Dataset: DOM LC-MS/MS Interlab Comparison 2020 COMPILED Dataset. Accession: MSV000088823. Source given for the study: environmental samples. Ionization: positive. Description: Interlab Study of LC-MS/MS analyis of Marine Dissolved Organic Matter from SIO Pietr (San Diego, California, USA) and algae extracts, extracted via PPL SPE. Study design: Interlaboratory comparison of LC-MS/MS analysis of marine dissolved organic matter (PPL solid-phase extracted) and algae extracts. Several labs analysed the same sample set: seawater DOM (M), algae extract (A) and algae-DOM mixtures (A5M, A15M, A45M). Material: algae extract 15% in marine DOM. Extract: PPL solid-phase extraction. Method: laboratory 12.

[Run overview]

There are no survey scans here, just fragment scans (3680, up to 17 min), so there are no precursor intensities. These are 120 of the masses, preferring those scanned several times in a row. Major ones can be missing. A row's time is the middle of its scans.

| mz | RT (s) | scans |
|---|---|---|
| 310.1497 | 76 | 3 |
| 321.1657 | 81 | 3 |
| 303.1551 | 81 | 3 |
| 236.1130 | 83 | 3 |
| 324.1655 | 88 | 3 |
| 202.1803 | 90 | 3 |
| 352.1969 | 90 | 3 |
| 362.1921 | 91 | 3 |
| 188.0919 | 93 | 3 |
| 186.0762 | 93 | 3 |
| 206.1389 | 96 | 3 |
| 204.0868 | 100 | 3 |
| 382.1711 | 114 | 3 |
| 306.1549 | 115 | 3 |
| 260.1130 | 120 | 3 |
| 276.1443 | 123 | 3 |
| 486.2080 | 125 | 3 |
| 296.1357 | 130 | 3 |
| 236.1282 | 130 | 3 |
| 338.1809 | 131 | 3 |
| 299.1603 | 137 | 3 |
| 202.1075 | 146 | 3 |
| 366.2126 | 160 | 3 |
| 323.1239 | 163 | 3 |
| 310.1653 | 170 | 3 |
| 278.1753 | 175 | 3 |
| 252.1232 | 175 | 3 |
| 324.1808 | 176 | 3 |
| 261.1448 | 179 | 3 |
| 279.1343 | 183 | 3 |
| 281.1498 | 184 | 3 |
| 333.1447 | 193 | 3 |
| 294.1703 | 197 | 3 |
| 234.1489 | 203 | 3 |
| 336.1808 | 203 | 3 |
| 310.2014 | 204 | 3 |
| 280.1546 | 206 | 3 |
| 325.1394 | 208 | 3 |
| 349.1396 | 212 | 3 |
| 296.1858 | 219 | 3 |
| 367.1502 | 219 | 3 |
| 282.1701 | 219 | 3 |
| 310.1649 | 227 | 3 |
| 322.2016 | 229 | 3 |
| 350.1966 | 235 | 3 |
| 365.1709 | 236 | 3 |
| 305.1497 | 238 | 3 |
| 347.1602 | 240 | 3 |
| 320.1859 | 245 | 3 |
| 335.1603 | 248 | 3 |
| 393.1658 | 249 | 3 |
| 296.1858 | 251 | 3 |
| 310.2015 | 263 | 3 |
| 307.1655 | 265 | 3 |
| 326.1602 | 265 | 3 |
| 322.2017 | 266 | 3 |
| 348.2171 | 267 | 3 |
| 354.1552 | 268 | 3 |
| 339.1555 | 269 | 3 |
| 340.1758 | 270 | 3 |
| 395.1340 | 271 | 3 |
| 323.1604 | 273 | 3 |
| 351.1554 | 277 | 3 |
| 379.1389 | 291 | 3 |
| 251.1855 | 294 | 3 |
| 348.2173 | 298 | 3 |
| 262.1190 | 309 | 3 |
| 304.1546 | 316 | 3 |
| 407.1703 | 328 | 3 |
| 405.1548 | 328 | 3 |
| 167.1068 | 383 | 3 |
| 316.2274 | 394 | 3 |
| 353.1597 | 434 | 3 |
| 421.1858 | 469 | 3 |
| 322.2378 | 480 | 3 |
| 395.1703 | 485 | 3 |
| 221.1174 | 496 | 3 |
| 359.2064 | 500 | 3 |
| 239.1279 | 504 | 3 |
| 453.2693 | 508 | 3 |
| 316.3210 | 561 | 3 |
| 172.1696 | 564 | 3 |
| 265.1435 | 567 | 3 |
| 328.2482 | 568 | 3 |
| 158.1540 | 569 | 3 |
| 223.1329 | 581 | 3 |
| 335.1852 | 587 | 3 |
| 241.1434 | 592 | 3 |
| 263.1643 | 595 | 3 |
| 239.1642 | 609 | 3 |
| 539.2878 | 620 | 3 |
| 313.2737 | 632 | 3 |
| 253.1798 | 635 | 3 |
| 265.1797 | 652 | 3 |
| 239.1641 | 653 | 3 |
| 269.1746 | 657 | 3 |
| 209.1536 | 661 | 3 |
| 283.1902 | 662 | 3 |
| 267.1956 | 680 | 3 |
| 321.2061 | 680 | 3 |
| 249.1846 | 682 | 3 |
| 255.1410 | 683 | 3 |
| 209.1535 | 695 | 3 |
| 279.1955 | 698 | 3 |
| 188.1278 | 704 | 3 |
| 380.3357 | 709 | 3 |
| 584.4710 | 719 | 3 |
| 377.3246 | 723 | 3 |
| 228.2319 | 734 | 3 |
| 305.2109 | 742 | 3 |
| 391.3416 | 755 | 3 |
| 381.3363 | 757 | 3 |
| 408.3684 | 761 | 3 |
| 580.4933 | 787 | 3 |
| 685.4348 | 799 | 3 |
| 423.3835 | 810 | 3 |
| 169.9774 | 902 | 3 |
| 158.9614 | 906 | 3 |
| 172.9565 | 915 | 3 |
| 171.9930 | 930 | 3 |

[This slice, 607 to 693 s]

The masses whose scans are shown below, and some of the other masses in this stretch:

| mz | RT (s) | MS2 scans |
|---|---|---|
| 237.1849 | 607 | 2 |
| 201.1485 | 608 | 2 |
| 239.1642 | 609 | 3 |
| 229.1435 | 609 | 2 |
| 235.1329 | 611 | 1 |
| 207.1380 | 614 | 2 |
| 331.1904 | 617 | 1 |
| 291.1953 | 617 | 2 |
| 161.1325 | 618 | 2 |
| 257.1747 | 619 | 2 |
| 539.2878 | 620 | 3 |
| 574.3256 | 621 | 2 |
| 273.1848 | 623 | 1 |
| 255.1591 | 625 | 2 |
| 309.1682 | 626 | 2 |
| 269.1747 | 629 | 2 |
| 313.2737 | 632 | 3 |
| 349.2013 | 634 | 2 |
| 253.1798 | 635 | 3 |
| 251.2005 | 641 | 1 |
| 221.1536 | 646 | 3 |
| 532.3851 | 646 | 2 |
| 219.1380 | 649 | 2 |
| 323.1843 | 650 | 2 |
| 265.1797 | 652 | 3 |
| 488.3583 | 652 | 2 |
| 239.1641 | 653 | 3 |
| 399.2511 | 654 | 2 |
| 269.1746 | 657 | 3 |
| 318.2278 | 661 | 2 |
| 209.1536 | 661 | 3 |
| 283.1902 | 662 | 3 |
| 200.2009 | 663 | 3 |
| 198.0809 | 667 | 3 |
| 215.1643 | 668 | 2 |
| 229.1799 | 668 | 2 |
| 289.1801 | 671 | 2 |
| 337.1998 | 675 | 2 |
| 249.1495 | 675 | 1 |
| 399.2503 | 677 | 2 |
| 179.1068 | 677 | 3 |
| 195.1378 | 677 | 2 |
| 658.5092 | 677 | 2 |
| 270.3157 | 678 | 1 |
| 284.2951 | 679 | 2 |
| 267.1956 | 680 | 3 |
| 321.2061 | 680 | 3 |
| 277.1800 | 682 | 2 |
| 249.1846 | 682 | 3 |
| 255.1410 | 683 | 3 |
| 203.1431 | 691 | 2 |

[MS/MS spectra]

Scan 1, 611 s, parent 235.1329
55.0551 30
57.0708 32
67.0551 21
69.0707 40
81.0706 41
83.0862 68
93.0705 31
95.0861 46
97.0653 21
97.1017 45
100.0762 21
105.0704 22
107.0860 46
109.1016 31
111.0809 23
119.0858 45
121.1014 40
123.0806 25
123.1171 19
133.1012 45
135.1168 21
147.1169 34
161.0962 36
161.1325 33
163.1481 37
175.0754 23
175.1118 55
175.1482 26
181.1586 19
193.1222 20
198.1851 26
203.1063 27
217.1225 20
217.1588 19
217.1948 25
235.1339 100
C14H19O3+; most likely C14H18O3 as [M+H]+. No structure assigned.
Fragment ions:
  m/z 55.0551 C4H7+
  m/z 57.0708 C4H9+
  m/z 67.0551 C5H7+
  m/z 69.0707 C5H9+
  m/z 81.0706 C6H9+
  m/z 83.0862 C6H11+
  m/z 93.0705 C7H9+
  m/z 95.0861 C7H11+
  m/z 97.0653 C6H9O+
  m/z 97.1017 C7H13+
  m/z 105.0704 C8H9+
  m/z 107.0860 C8H11+
  m/z 109.1016 C8H13+
  m/z 111.0809 C7H11O+
  m/z 119.0858 C9H11+
  m/z 123.1171 C9H15+
  m/z 135.1168 C10H15+
  m/z 147.1169 C11H15+ loss of C3H4O3
  m/z 161.0962 C11H13O+ loss of C3H6O2
  m/z 161.1325 C12H17+ loss of C2H2O3
  m/z 163.1481 C12H19+ loss of C2O3
  m/z 175.0754 C11H11O2+ loss of C3H8O
  m/z 175.1118 C12H15O+ loss of C2H4O2
  m/z 193.1222 C12H17O2+ loss of C2H2O
  m/z 203.1063 C13H15O2+ loss of CH4O
  m/z 217.1225 C14H17O2+ loss of H2O
  m/z 235.1339 precursor

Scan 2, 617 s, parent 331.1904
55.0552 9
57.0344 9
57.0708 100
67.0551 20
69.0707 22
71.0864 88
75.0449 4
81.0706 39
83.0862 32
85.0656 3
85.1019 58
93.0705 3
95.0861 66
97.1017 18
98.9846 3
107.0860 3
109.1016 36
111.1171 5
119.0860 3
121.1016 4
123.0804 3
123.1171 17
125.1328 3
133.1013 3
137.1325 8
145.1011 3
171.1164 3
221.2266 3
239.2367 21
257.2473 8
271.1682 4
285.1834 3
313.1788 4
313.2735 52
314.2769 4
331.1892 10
Ion formula C20H27O4+; adduct and structure open.
Fragment ions:
  m/z 55.0552 C4H7+
  m/z 57.0344 C3H5O+
  m/z 57.0708 C4H9+
  m/z 67.0551 C5H7+
  m/z 69.0707 C5H9+
  m/z 71.0864 C5H11+
  m/z 75.0449 C3H7O2+
  m/z 81.0706 C6H9+
  m/z 83.0862 C6H11+
  m/z 85.1019 C6H13+
  m/z 95.0861 C7H11+
  m/z 97.1017 C7H13+
  m/z 109.1016 C8H13+
  m/z 111.1171 C8H15+
  m/z 123.1171 C9H15+
  m/z 137.1325 C10H17+
  m/z 331.1892 precursor

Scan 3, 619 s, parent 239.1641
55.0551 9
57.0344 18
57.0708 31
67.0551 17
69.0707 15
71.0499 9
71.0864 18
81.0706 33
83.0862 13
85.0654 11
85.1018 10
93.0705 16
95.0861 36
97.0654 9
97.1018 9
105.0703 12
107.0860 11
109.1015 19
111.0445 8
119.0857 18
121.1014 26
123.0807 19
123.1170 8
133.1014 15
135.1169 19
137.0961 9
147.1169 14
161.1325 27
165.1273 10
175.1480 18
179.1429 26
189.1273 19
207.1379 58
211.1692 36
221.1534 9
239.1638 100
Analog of FA 18:3;O; mass difference -56.0626, -C4H8. Likely C14H22O3, observed as [M+H]+. The link is tentative.
Fragment ions:
  m/z 55.0551 C4H7+
  m/z 57.0344 C3H5O+
  m/z 57.0708 C4H9+
  m/z 67.0551 C5H7+
  m/z 69.0707 C5H9+
  m/z 71.0499 C4H7O+
  m/z 71.0864 C5H11+
  m/z 81.0706 C6H9+
  m/z 83.0862 C6H11+
  m/z 85.1018 C6H13+
  m/z 93.0705 C7H9+
  m/z 95.0861 C7H11+
  m/z 97.0654 C6H9O+
  m/z 97.1018 C7H13+
  m/z 105.0703 C8H9+
  m/z 107.0860 C8H11+
  m/z 109.1015 C8H13+
  m/z 119.0857 C9H11+
  m/z 123.1170 C9H15+
  m/z 135.1169 C10H15+
  m/z 137.0961 C9H13O+
  m/z 147.1169 C11H15+ loss of C3H8O3
  m/z 161.1325 C12H17+ loss of C2H6O3
  m/z 165.1273 C11H17O+ loss of C3H6O2
  m/z 179.1429 C12H19O+ loss of C2H4O2
  m/z 221.1534 C14H21O2+ loss of H2O
  m/z 239.1638 precursor

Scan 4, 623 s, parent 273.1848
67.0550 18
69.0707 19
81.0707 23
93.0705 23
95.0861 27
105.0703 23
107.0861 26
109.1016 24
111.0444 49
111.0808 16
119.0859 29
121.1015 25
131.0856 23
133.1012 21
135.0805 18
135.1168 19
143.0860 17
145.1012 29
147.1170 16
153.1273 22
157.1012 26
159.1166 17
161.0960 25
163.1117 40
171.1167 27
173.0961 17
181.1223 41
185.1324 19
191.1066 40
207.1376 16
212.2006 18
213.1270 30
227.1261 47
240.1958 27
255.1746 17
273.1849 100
Ion formula C18H25O2+; adduct and structure open.
Fragment ions:
  m/z 67.0550 C5H7+
  m/z 69.0707 C5H9+
  m/z 81.0707 C6H9+
  m/z 93.0705 C7H9+
  m/z 95.0861 C7H11+
  m/z 105.0703 C8H9+
  m/z 107.0861 C8H11+
  m/z 109.1016 C8H13+
  m/z 111.0444 C6H7O2+
  m/z 111.0808 C7H11O+
  m/z 119.0859 C9H11+
  m/z 131.0856 C10H11+
  m/z 135.0805 C9H11O+
  m/z 135.1168 C10H15+
  m/z 143.0860 C11H11+
  m/z 145.1012 C11H13+
  m/z 147.1170 C11H15+
  m/z 153.1273 C10H17O+
  m/z 157.1012 C12H13+
  m/z 159.1166 C12H15+
  m/z 161.0960 C11H13O+
  m/z 163.1117 C11H15O+
  m/z 171.1167 C13H15+
  m/z 173.0961 C12H13O+
  m/z 181.1223 C11H17O2+ loss of C7H8
  m/z 185.1324 C14H17+ loss of C4H8O2
  m/z 191.1066 C12H15O2+ loss of C6H10
  m/z 207.1376 C13H19O2+ loss of C5H6
  m/z 255.1746 C18H23O+ loss of H2O
  m/z 273.1849 precursor

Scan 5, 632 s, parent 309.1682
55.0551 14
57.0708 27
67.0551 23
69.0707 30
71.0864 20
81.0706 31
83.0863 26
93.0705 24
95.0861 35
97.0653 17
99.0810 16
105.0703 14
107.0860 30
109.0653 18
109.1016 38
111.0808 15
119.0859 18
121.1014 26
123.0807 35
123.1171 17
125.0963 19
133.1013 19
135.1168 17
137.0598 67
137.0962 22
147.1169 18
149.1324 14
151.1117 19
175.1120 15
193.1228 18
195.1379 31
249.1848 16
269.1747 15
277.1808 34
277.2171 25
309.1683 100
Best ion formula, uncertain: C15H26NaO5+. This ion alone may not settle the call.
Fragment ions:
  m/z 55.0551 C4H7+
  m/z 57.0708 C4H9+
  m/z 67.0551 C5H7+
  m/z 69.0707 C5H9+
  m/z 71.0864 C5H11+
  m/z 81.0706 C6H9+
  m/z 83.0863 C6H11+
  m/z 93.0705 C7H9+
  m/z 95.0861 C7H11+
  m/z 97.0653 C6H9O+
  m/z 99.0810 C6H11O+
  m/z 105.0703 C8H9+
  m/z 107.0860 C8H11+
  m/z 109.0653 C7H9O+
  m/z 109.1016 C8H13+
  m/z 111.0808 C7H11O+
  m/z 119.0859 C9H11+
  m/z 123.1171 C9H15+
  m/z 125.0963 C8H13O+
  m/z 135.1168 C10H15+
  m/z 137.0598 C8H9O2+
  m/z 137.0962 C9H13O+
  m/z 147.1169 C11H15+
  m/z 149.1324 C11H17+
  m/z 151.1117 C10H15O+
  m/z 175.1120 C12H15O+
  m/z 193.1228 C12H17O2+
  m/z 195.1379 C12H19O2+
  m/z 269.1747 C15H25O4+ loss of HNaO
  m/z 309.1683 precursor

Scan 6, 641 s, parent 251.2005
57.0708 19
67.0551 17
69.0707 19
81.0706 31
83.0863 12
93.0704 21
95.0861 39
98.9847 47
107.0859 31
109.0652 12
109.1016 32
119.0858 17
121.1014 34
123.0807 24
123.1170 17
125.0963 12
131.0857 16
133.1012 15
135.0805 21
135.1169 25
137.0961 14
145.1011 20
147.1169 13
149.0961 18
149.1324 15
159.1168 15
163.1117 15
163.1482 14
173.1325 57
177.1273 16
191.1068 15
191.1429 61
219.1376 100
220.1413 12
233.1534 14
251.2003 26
Ion formula C16H27O2+; adduct and structure open.
Fragment ions:
  m/z 57.0708 C4H9+
  m/z 67.0551 C5H7+
  m/z 69.0707 C5H9+
  m/z 81.0706 C6H9+
  m/z 83.0863 C6H11+
  m/z 93.0704 C7H9+
  m/z 95.0861 C7H11+
  m/z 107.0859 C8H11+
  m/z 109.0652 C7H9O+
  m/z 109.1016 C8H13+
  m/z 119.0858 C9H11+
  m/z 123.1170 C9H15+
  m/z 125.0963 C8H13O+
  m/z 131.0857 C10H11+
  m/z 135.0805 C9H11O+
  m/z 135.1169 C10H15+
  m/z 137.0961 C9H13O+
  m/z 147.1169 C11H15+
  m/z 149.0961 C10H13O+
  m/z 149.1324 C11H17+
  m/z 163.1117 C11H15O+ loss of C5H12O
  m/z 163.1482 C12H19+ loss of C4H8O2
  m/z 173.1325 C13H17+
  m/z 177.1273 C12H17O+ loss of C4H10O
  m/z 191.1429 C13H19O+ loss of C3H8O
  m/z 251.2003 precursor

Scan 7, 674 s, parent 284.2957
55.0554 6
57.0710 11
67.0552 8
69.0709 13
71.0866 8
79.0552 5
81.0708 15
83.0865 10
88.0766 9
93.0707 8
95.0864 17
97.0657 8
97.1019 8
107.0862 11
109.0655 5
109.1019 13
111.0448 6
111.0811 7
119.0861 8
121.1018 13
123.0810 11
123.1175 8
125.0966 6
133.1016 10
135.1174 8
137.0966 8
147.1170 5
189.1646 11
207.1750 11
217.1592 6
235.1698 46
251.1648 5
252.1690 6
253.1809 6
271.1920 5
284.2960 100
Ion formula C18H38NO+; adduct and structure open.
Fragment ions:
  m/z 55.0554 C4H7+
  m/z 57.0710 C4H9+
  m/z 67.0552 C5H7+
  m/z 69.0709 C5H9+
  m/z 71.0866 C5H11+
  m/z 79.0552 C6H7+
  m/z 81.0708 C6H9+
  m/z 83.0865 C6H11+
  m/z 93.0707 C7H9+
  m/z 95.0864 C7H11+
  m/z 97.0657 C6H9O+
  m/z 97.1019 C7H13+
  m/z 107.0862 C8H11+
  m/z 109.1019 C8H13+
  m/z 111.0811 C7H11O+
  m/z 123.1175 C9H15+
  m/z 125.0966 C8H13O+
  m/z 135.1174 C10H15+
  m/z 284.2960 precursor

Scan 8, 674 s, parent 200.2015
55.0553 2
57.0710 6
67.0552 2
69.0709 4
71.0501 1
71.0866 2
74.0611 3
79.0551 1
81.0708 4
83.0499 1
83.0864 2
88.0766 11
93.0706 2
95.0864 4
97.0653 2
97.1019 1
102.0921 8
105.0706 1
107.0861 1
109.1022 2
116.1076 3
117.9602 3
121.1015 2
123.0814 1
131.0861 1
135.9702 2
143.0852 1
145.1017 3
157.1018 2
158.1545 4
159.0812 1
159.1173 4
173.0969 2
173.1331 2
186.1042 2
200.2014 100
C12H26NO+; most likely C12H25NO as [M+H]+. No structure assigned.
Fragment ions:
  m/z 55.0553 C4H7+
  m/z 57.0710 C4H9+
  m/z 67.0552 C5H7+
  m/z 69.0709 C5H9+
  m/z 71.0501 C4H7O+
  m/z 71.0866 C5H11+
  m/z 74.0611 C3H8NO+
  m/z 79.0551 C6H7+
  m/z 81.0708 C6H9+
  m/z 83.0499 C5H7O+
  m/z 83.0864 C6H11+
  m/z 88.0766 C4H10NO+
  m/z 93.0706 C7H9+
  m/z 95.0864 C7H11+
  m/z 97.0653 C6H9O+
  m/z 97.1019 C7H13+
  m/z 102.0921 C5H12NO+ loss of C7H14
  m/z 107.0861 C8H11+
  m/z 109.1022 C8H13+
  m/z 116.1076 C6H14NO+ loss of C6H12
  m/z 158.1545 C9H20NO+ loss of C3H6
  m/z 200.2014 precursor

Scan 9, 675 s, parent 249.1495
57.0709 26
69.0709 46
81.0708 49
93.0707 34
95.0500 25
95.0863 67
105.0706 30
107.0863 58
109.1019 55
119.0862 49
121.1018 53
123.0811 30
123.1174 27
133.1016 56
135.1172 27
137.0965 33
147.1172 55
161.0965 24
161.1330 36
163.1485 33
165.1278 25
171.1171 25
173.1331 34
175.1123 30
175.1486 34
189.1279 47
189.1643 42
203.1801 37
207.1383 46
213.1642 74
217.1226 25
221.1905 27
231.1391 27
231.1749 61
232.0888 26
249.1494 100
C15H21O3+; most likely C15H20O3 as [M+H]+. No structure assigned.
Fragment ions:
  m/z 57.0709 C4H9+
  m/z 69.0709 C5H9+
  m/z 81.0708 C6H9+
  m/z 93.0707 C7H9+
  m/z 95.0500 C6H7O+
  m/z 95.0863 C7H11+
  m/z 105.0706 C8H9+
  m/z 107.0863 C8H11+
  m/z 109.1019 C8H13+
  m/z 119.0862 C9H11+
  m/z 123.1174 C9H15+
  m/z 135.1172 C10H15+
  m/z 137.0965 C9H13O+
  m/z 147.1172 C11H15+
  m/z 161.0965 C11H13O+ loss of C4H8O2
  m/z 161.1330 C12H17+ loss of C3H4O3
  m/z 163.1485 C12H19+ loss of C3H2O3
  m/z 165.1278 C11H17O+ loss of C4H4O2
  m/z 171.1171 C13H15+ loss of C2H6O3
  m/z 173.1331 C13H17+ loss of C2H4O3
  m/z 175.1123 C12H15O+ loss of C3H6O2
  m/z 175.1486 C13H19+ loss of C2H2O3
  m/z 189.1279 C13H17O+ loss of C2H4O2
  m/z 207.1383 C13H19O2+ loss of C2H2O
  m/z 217.1226 C14H17O2+ loss of CH4O
  m/z 231.1391 C15H19O2+ loss of H2O
  m/z 249.1494 precursor

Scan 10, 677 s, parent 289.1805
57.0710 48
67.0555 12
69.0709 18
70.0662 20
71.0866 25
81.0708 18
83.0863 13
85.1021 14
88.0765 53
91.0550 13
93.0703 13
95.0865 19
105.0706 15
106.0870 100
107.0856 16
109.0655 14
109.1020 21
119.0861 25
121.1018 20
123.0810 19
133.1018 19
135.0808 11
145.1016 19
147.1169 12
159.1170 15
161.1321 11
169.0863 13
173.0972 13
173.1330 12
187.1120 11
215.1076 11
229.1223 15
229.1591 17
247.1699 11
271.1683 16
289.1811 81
Precursor loses C2H2O to 247.1699, C2H4O2 to 229.1591. Low-mass fragments fit 173.1330 C13H17+, 159.1170 C12H15+, 147.1169 C11H15+, 145.1016 C11H13+, 135.0808 C9H11O+, 119.0861 C9H11+, 109.1020 C8H13+, 109.0655 C7H9O+, 107.0856 C8H11+, 105.0706 C8H9+, 93.0703 C7H9+, 91.0550 C7H7+, 88.0765 C4H10NO+, 83.0863 C6H11+.

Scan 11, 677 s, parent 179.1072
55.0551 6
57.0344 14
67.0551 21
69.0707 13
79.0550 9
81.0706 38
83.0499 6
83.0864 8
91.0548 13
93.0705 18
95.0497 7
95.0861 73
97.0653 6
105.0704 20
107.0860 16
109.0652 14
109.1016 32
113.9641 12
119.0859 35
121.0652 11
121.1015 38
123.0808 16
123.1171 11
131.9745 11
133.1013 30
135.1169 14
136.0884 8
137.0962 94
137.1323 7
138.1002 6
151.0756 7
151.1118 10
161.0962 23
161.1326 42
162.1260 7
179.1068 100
C11H15O2+; most likely C11H14O2 as [M+H]+. No structure assigned.
Fragment ions:
  m/z 55.0551 C4H7+
  m/z 57.0344 C3H5O+
  m/z 67.0551 C5H7+
  m/z 69.0707 C5H9+
  m/z 79.0550 C6H7+
  m/z 81.0706 C6H9+ loss of C5H6O2
  m/z 83.0499 C5H7O+ loss of C6H8O
  m/z 83.0864 C6H11+ loss of C5H4O2
  m/z 91.0548 C7H7+ loss of C4H8O2
  m/z 93.0705 C7H9+ loss of C4H6O2
  m/z 95.0497 C6H7O+ loss of C5H8O
  m/z 95.0861 C7H11+ loss of C4H4O2
  m/z 97.0653 C6H9O+ loss of C5H6O
  m/z 105.0704 C8H9+ loss of C3H6O2
  m/z 107.0860 C8H11+ loss of C3H4O2
  m/z 109.0652 C7H9O+ loss of C4H6O
  m/z 109.1016 C8H13+ loss of C3H2O2
  m/z 119.0859 C9H11+ loss of C2H4O2
  m/z 121.0652 C8H9O+ loss of C3H6O
  m/z 123.1171 C9H15+ loss of C2O2
  m/z 135.1169 C10H15+ loss of CO2
  m/z 137.0962 C9H13O+ loss of C2H2O
  m/z 151.0756 C9H11O2+ loss of C2H4
  m/z 151.1118 C10H15O+ loss of CO
  m/z 161.0962 C11H13O+ loss of H2O
  m/z 179.1068 precursor
Ranked candidates for C11H14O2 [M+H]+:
  3-acetyl-2,4,4-trimethylcyclohexa-2,5-dien-1-one, CC(=O)C1=C(C)C(=O)C=CC1(C)C 16%
  2,6-dimethyl-6-(2-oxopropyl)cyclohexa-2,4-dien-1-one, CC(=O)CC1(C)C=CC=C(C)C1=O 10%
  5-acetyl-4,6,6-trimethylcyclohexa-2,4-dien-1-one, CC(=O)C1=C(C)C=CC(=O)C1(C)C 7%
  something else 67%

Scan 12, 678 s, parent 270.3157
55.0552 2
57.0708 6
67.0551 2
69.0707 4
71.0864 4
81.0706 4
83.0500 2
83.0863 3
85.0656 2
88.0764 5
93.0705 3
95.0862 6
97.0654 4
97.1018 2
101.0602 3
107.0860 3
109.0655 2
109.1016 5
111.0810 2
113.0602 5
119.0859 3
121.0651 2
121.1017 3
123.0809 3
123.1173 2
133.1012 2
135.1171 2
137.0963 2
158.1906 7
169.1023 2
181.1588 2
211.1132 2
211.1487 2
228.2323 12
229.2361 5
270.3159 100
Low-mass fragments fit 158.1906 C10H24N+.

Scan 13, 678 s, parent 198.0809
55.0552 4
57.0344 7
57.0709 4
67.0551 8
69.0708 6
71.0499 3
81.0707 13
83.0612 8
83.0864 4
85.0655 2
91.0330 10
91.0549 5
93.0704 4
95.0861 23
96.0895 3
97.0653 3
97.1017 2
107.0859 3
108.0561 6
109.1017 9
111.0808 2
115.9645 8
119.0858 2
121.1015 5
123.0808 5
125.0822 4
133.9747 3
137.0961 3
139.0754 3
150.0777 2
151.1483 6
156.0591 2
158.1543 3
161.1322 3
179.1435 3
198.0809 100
C7H12N5S+; most likely C7H11N5S as [M+H]+. No structure assigned.
Fragment ions:
  m/z 55.0552 C4H7+
  m/z 57.0709 C4H9+
  m/z 83.0612 C4H7N2+
  m/z 91.0330 C2H7N2S+
  m/z 108.0561 C5H6N3+ loss of C2H6N2S
  m/z 125.0822 C5H9N4+ loss of C2H3NS
  m/z 137.0961 C7H11N3+•
  m/z 150.0777 C6H8N5+ loss of CH4S
  m/z 156.0591 C6H10N3S+ loss of CH2N2
  m/z 198.0809 precursor
Ranked candidates for C7H11N5S [M+H]+:
  2-N-cyclopropyl-6-methylsulfanyl-1,3,5-triazine-2,4-diamine, CSc1nc(N)nc(NC2CC2)n1 46%
  6-methylsulfanyl-2-N-prop-2-enyl-1,3,5-triazine-2,4-diamine, C=CCNc1nc(N)nc(SC)n1 7%
  something else 47%

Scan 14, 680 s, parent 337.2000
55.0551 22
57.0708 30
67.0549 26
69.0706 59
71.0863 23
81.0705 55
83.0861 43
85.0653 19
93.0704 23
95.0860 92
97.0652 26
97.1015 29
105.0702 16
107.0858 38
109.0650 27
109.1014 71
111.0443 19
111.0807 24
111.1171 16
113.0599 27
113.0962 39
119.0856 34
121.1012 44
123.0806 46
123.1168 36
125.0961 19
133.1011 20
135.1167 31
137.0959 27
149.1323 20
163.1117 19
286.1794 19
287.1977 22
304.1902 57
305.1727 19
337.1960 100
Low-mass fragments fit 135.1167 C10H15+, 123.1168 C9H15+, 119.0856 C9H11+, 113.0962 C7H13O+, 113.0599 C6H9O2+, 111.1171 C8H15+, 111.0807 C7H11O+, 111.0443 C6H7O2+, 109.1014 C8H13+, 109.0650 C7H9O+, 107.0858 C8H11+, 105.0702 C8H9+, 97.1015 C7H13+, 97.0652 C6H9O+, 95.0860 C7H11+, 93.0704 C7H9+, 85.0653 C5H9O+, 83.0861 C6H11+, 81.0705 C6H9+, 71.0863 C5H11+, 69.0706 C5H9+, 67.0549 C5H7+. Tentative formulas, best first: C19H29O5+, score 0.36.

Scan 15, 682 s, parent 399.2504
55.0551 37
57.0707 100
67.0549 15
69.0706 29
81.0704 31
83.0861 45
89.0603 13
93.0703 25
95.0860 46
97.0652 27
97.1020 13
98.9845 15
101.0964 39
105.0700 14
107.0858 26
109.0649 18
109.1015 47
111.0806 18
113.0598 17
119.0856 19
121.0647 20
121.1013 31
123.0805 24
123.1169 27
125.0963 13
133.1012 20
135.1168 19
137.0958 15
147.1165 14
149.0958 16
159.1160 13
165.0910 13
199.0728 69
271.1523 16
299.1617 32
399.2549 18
[M+H]+ of C18H39O7P; best candidate, uncertain: Tri(butoxyethyl)phosphate, CCCCOCCOP(=O)(OCCOCCCC)OCCOCCCC. A better scan would help confirm this.
Fragment ions:
  m/z 55.0551 C4H7+
  m/z 57.0707 C4H9+
  m/z 67.0549 C5H7+
  m/z 69.0706 C5H9+
  m/z 81.0704 C6H9+
  m/z 83.0861 C6H11+
  m/z 89.0603 C4H9O2+
  m/z 93.0703 C7H9+
  m/z 95.0860 C7H11+
  m/z 97.0652 C6H9O+
  m/z 97.1020 C7H13+
  m/z 98.9845 H4O4P+
  m/z 101.0964 C6H13O+
  m/z 105.0700 C8H9+
  m/z 107.0858 C8H11+
  m/z 109.0649 C7H9O+
  m/z 109.1015 C8H13+
  m/z 111.0806 C7H11O+
  m/z 113.0598 C6H9O2+
  m/z 119.0856 C9H11+
  m/z 121.0647 C8H9O+
  m/z 123.1169 C9H15+
  m/z 125.0963 C8H13O+
  m/z 135.1168 C10H15+
  m/z 137.0958 C9H13O+
  m/z 147.1165 C11H15+
  m/z 149.0958 C10H13O+
  m/z 165.0910 C10H13O2+
  m/z 199.0728 C6H16O5P+
  m/z 299.1617 C12H28O6P+
  m/z 399.2549 precursor
Ranked candidates for C18H39O7P [M+H]+:
  Tri(butoxyethyl)phosphate, CCCCOCCOP(=O)(OCCOCCCC)OCCOCCCC 64%
  tris[2-(2-methylpropoxy)ethyl] phosphate, CC(C)COCCOP(=O)(OCCOCC(C)C)OCCOCC(C)C 3%
  tris(2-butan-2-yloxyethyl) phosphate, CCC(C)OCCOP(=O)(OCCOC(C)CC)OCCOC(C)CC 3%
  something else 30%

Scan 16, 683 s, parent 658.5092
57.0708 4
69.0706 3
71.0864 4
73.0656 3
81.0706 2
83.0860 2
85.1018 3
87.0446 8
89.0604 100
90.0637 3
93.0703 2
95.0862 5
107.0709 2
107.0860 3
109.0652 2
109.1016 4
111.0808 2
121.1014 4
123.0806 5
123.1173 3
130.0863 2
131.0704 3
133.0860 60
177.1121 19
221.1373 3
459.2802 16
C33H72NO11+; most likely C33H68O11 as [M+NH4]+. No structure assigned. Class: Organooxygen compounds.
Fragment ions:
  m/z 57.0708 C4H9+
  m/z 71.0864 C5H11+
  m/z 87.0446 C4H7O2+
  m/z 89.0604 C4H9O2+
  m/z 95.0862 C7H11+
  m/z 109.1016 C8H13+
  m/z 177.1121 C8H17O4+
  m/z 459.2802 C20H43O11+
Ranked candidates for C33H68O11 [M+NH4]+:
  C13-Alcohol-10-ethoxylate, CCCCCCCCCCCCCOCCOCCOCCOCCOCCOCCOCCOCCOCCOCCO 22%
  CCCCCCCCCCCC(C)OCCOCCOCCOCCOCCOCCOCCOCCOCCOCCO 20%
  CC(C)CCCCCCCCCCOCCOCCOCCOCCOCCOCCOCCOCCOCCOCCO 5%
  something else 53%

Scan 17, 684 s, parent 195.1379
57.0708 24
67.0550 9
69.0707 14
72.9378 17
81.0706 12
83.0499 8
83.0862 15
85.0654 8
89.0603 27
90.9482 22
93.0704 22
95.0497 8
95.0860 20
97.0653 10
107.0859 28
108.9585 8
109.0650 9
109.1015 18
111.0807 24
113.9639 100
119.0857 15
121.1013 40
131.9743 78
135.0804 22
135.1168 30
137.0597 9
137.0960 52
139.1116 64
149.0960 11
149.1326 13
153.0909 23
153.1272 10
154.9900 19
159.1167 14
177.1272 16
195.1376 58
C12H19O2+; most likely C12H18O2 as [M+H]+. No structure assigned.
Fragment ions:
  m/z 57.0708 C4H9+
  m/z 67.0550 C5H7+
  m/z 69.0707 C5H9+
  m/z 81.0706 C6H9+
  m/z 83.0499 C5H7O+
  m/z 83.0862 C6H11+
  m/z 85.0654 C5H9O+
  m/z 93.0704 C7H9+
  m/z 95.0497 C6H7O+
  m/z 95.0860 C7H11+
  m/z 97.0653 C6H9O+ loss of C6H10O
  m/z 107.0859 C8H11+ loss of C4H8O2
  m/z 109.0650 C7H9O+ loss of C5H10O
  m/z 109.1015 C8H13+ loss of C4H6O2
  m/z 111.0807 C7H11O+ loss of C5H8O
  m/z 119.0857 C9H11+ loss of C3H8O2
  m/z 135.0804 C9H11O+ loss of C3H8O
  m/z 135.1168 C10H15+ loss of C2H4O2
  m/z 137.0597 C8H9O2+ loss of C4H10
  m/z 137.0960 C9H13O+ loss of C3H6O
  m/z 139.1116 C9H15O+ loss of C3H4O
  m/z 149.0960 C10H13O+ loss of C2H6O
  m/z 149.1326 C11H17+ loss of CH2O2
  m/z 153.0909 C9H13O2+ loss of C3H6
  m/z 153.1272 C10H17O+ loss of C2H2O
  m/z 159.1167 C12H15+ loss of 2 H2O
  m/z 177.1272 C12H17O+ loss of H2O
  m/z 195.1376 precursor

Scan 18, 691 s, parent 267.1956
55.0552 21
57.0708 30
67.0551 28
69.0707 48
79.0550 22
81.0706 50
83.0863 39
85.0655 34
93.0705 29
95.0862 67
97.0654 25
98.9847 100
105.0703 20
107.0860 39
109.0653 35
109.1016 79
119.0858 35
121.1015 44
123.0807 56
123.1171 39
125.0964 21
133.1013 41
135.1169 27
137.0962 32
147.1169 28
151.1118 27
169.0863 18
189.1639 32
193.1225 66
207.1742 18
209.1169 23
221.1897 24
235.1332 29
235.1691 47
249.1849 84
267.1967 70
Ion formula C16H27O3+; adduct and structure open. Possibly formed in the source.
Fragment ions:
  m/z 55.0552 C4H7+
  m/z 57.0708 C4H9+
  m/z 67.0551 C5H7+
  m/z 69.0707 C5H9+
  m/z 79.0550 C6H7+
  m/z 81.0706 C6H9+
  m/z 83.0863 C6H11+
  m/z 85.0655 C5H9O+
  m/z 93.0705 C7H9+
  m/z 95.0862 C7H11+
  m/z 97.0654 C6H9O+
  m/z 105.0703 C8H9+
  m/z 107.0860 C8H11+
  m/z 109.0653 C7H9O+
  m/z 109.1016 C8H13+
  m/z 119.0858 C9H11+
  m/z 123.1171 C9H15+
  m/z 125.0964 C8H13O+
  m/z 135.1169 C10H15+
  m/z 137.0962 C9H13O+
  m/z 147.1169 C11H15+
  m/z 151.1118 C10H15O+
  m/z 169.0863 C9H13O3+ loss of C7H14
  m/z 189.1639 C14H21+ loss of C2H6O3
  m/z 193.1225 C12H17O2+ loss of C4H10O
  m/z 207.1742 C14H23O+ loss of C2H4O2
  m/z 209.1169 C12H17O3+ loss of C4H10
  m/z 221.1897 C15H25O+ loss of CH2O2
  m/z 235.1691 C15H23O2+ loss of CH4O
  m/z 249.1849 C16H25O2+ loss of H2O
  m/z 267.1967 precursor

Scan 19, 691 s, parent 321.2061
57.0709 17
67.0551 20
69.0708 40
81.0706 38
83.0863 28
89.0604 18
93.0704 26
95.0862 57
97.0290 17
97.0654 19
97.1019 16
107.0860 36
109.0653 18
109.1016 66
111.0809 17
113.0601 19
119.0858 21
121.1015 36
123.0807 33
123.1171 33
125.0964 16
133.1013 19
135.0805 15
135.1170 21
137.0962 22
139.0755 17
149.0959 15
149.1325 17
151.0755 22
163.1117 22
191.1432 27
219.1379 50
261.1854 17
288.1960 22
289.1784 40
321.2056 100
C19H29O4+; most likely C19H28O4 as [M+H]+. No structure assigned.
Fragment ions:
  m/z 57.0709 C4H9+
  m/z 67.0551 C5H7+
  m/z 69.0708 C5H9+
  m/z 81.0706 C6H9+
  m/z 83.0863 C6H11+
  m/z 93.0704 C7H9+
  m/z 95.0862 C7H11+
  m/z 97.0290 C5H5O2+
  m/z 97.0654 C6H9O+
  m/z 97.1019 C7H13+
  m/z 107.0860 C8H11+
  m/z 109.0653 C7H9O+
  m/z 109.1016 C8H13+
  m/z 111.0809 C7H11O+
  m/z 113.0601 C6H9O2+
  m/z 119.0858 C9H11+
  m/z 123.1171 C9H15+
  m/z 125.0964 C8H13O+
  m/z 135.0805 C9H11O+
  m/z 135.1170 C10H15+
  m/z 137.0962 C9H13O+
  m/z 139.0755 C8H11O2+
  m/z 149.0959 C10H13O+
  m/z 149.1325 C11H17+
  m/z 151.0755 C9H11O2+
  m/z 163.1117 C11H15O+
  m/z 191.1432 C13H19O+
  m/z 219.1379 C14H19O2+
  m/z 261.1854 C17H25O2+ loss of C2H4O2
  m/z 321.2056 precursor

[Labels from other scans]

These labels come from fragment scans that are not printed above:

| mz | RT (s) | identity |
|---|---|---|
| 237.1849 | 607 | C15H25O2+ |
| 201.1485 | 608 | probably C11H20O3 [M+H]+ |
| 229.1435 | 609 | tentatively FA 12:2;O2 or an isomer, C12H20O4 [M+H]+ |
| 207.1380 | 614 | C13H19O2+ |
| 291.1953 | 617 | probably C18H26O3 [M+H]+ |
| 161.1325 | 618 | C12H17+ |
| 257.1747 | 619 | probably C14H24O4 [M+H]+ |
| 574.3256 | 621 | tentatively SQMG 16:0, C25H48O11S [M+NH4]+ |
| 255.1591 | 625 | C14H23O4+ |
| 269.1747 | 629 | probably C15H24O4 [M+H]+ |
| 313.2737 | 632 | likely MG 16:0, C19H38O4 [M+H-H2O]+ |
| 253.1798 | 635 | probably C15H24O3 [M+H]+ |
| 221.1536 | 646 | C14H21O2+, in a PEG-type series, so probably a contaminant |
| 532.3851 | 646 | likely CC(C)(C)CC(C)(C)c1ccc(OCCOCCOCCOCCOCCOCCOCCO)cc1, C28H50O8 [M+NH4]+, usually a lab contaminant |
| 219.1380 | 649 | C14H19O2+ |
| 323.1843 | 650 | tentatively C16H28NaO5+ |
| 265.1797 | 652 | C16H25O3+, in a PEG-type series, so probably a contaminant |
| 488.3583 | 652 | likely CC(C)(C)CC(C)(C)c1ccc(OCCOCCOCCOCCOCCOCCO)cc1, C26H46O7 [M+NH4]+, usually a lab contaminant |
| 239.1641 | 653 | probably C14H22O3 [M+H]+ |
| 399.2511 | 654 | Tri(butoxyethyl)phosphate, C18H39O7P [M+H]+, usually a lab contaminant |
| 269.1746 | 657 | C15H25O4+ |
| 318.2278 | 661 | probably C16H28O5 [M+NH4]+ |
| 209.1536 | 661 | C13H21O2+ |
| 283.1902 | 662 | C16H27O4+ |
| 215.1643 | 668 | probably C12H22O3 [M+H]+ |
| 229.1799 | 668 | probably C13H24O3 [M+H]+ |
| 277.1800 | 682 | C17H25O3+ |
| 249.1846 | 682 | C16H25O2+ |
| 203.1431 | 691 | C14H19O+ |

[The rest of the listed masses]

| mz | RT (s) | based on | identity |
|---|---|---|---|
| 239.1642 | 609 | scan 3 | probably C14H22O3 [M+H]+ |
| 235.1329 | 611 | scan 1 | probably C14H18O3 [M+H]+ |
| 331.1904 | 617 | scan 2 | C20H27O4+ |
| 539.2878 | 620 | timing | probably [M+H-H2O]+ of the molecule that gives 574.3256 (tentatively SQMG 16:0) |
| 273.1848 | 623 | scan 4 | C18H25O2+ |
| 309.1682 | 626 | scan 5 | tentatively C15H26NaO5+ |
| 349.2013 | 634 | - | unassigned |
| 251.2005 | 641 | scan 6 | C16H27O2+ |
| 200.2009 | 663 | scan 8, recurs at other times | probably C12H25NO [M+H]+ (perhaps background, or a peak's tail) |
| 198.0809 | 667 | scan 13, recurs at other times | probably C7H11N5S [M+H]+ (perhaps background, or a peak's tail) |
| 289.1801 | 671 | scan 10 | unassigned |
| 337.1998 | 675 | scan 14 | unassigned |
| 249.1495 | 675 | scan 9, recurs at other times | probably C15H20O3 [M+H]+ (perhaps background, or a peak's tail) |
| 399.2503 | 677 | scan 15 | tentatively Tri(butoxyethyl)phosphate, C18H39O7P [M+H]+, usually a lab contaminant |
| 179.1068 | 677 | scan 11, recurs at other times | probably C11H14O2 [M+H]+ (perhaps background, or a peak's tail) |
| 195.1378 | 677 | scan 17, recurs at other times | probably C12H18O2 [M+H]+ (perhaps background, or a peak's tail) |
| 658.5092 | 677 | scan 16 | probably C33H68O11 [M+NH4]+ |
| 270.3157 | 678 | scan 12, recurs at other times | unassigned (perhaps background, or a peak's tail) |
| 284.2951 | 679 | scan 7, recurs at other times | C18H38NO+ (perhaps background, or a peak's tail) |
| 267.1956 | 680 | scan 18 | C16H27O3+ |
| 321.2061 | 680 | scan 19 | probably C19H28O4 [M+H]+ |
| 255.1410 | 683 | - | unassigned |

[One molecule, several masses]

- At 621 s, 2 masses probably come from one molecule, tentatively SQMG 16:0 (C25H48O11S): 574.3256 [M+NH4]+ and 539.2878 [M+H-H2O]+.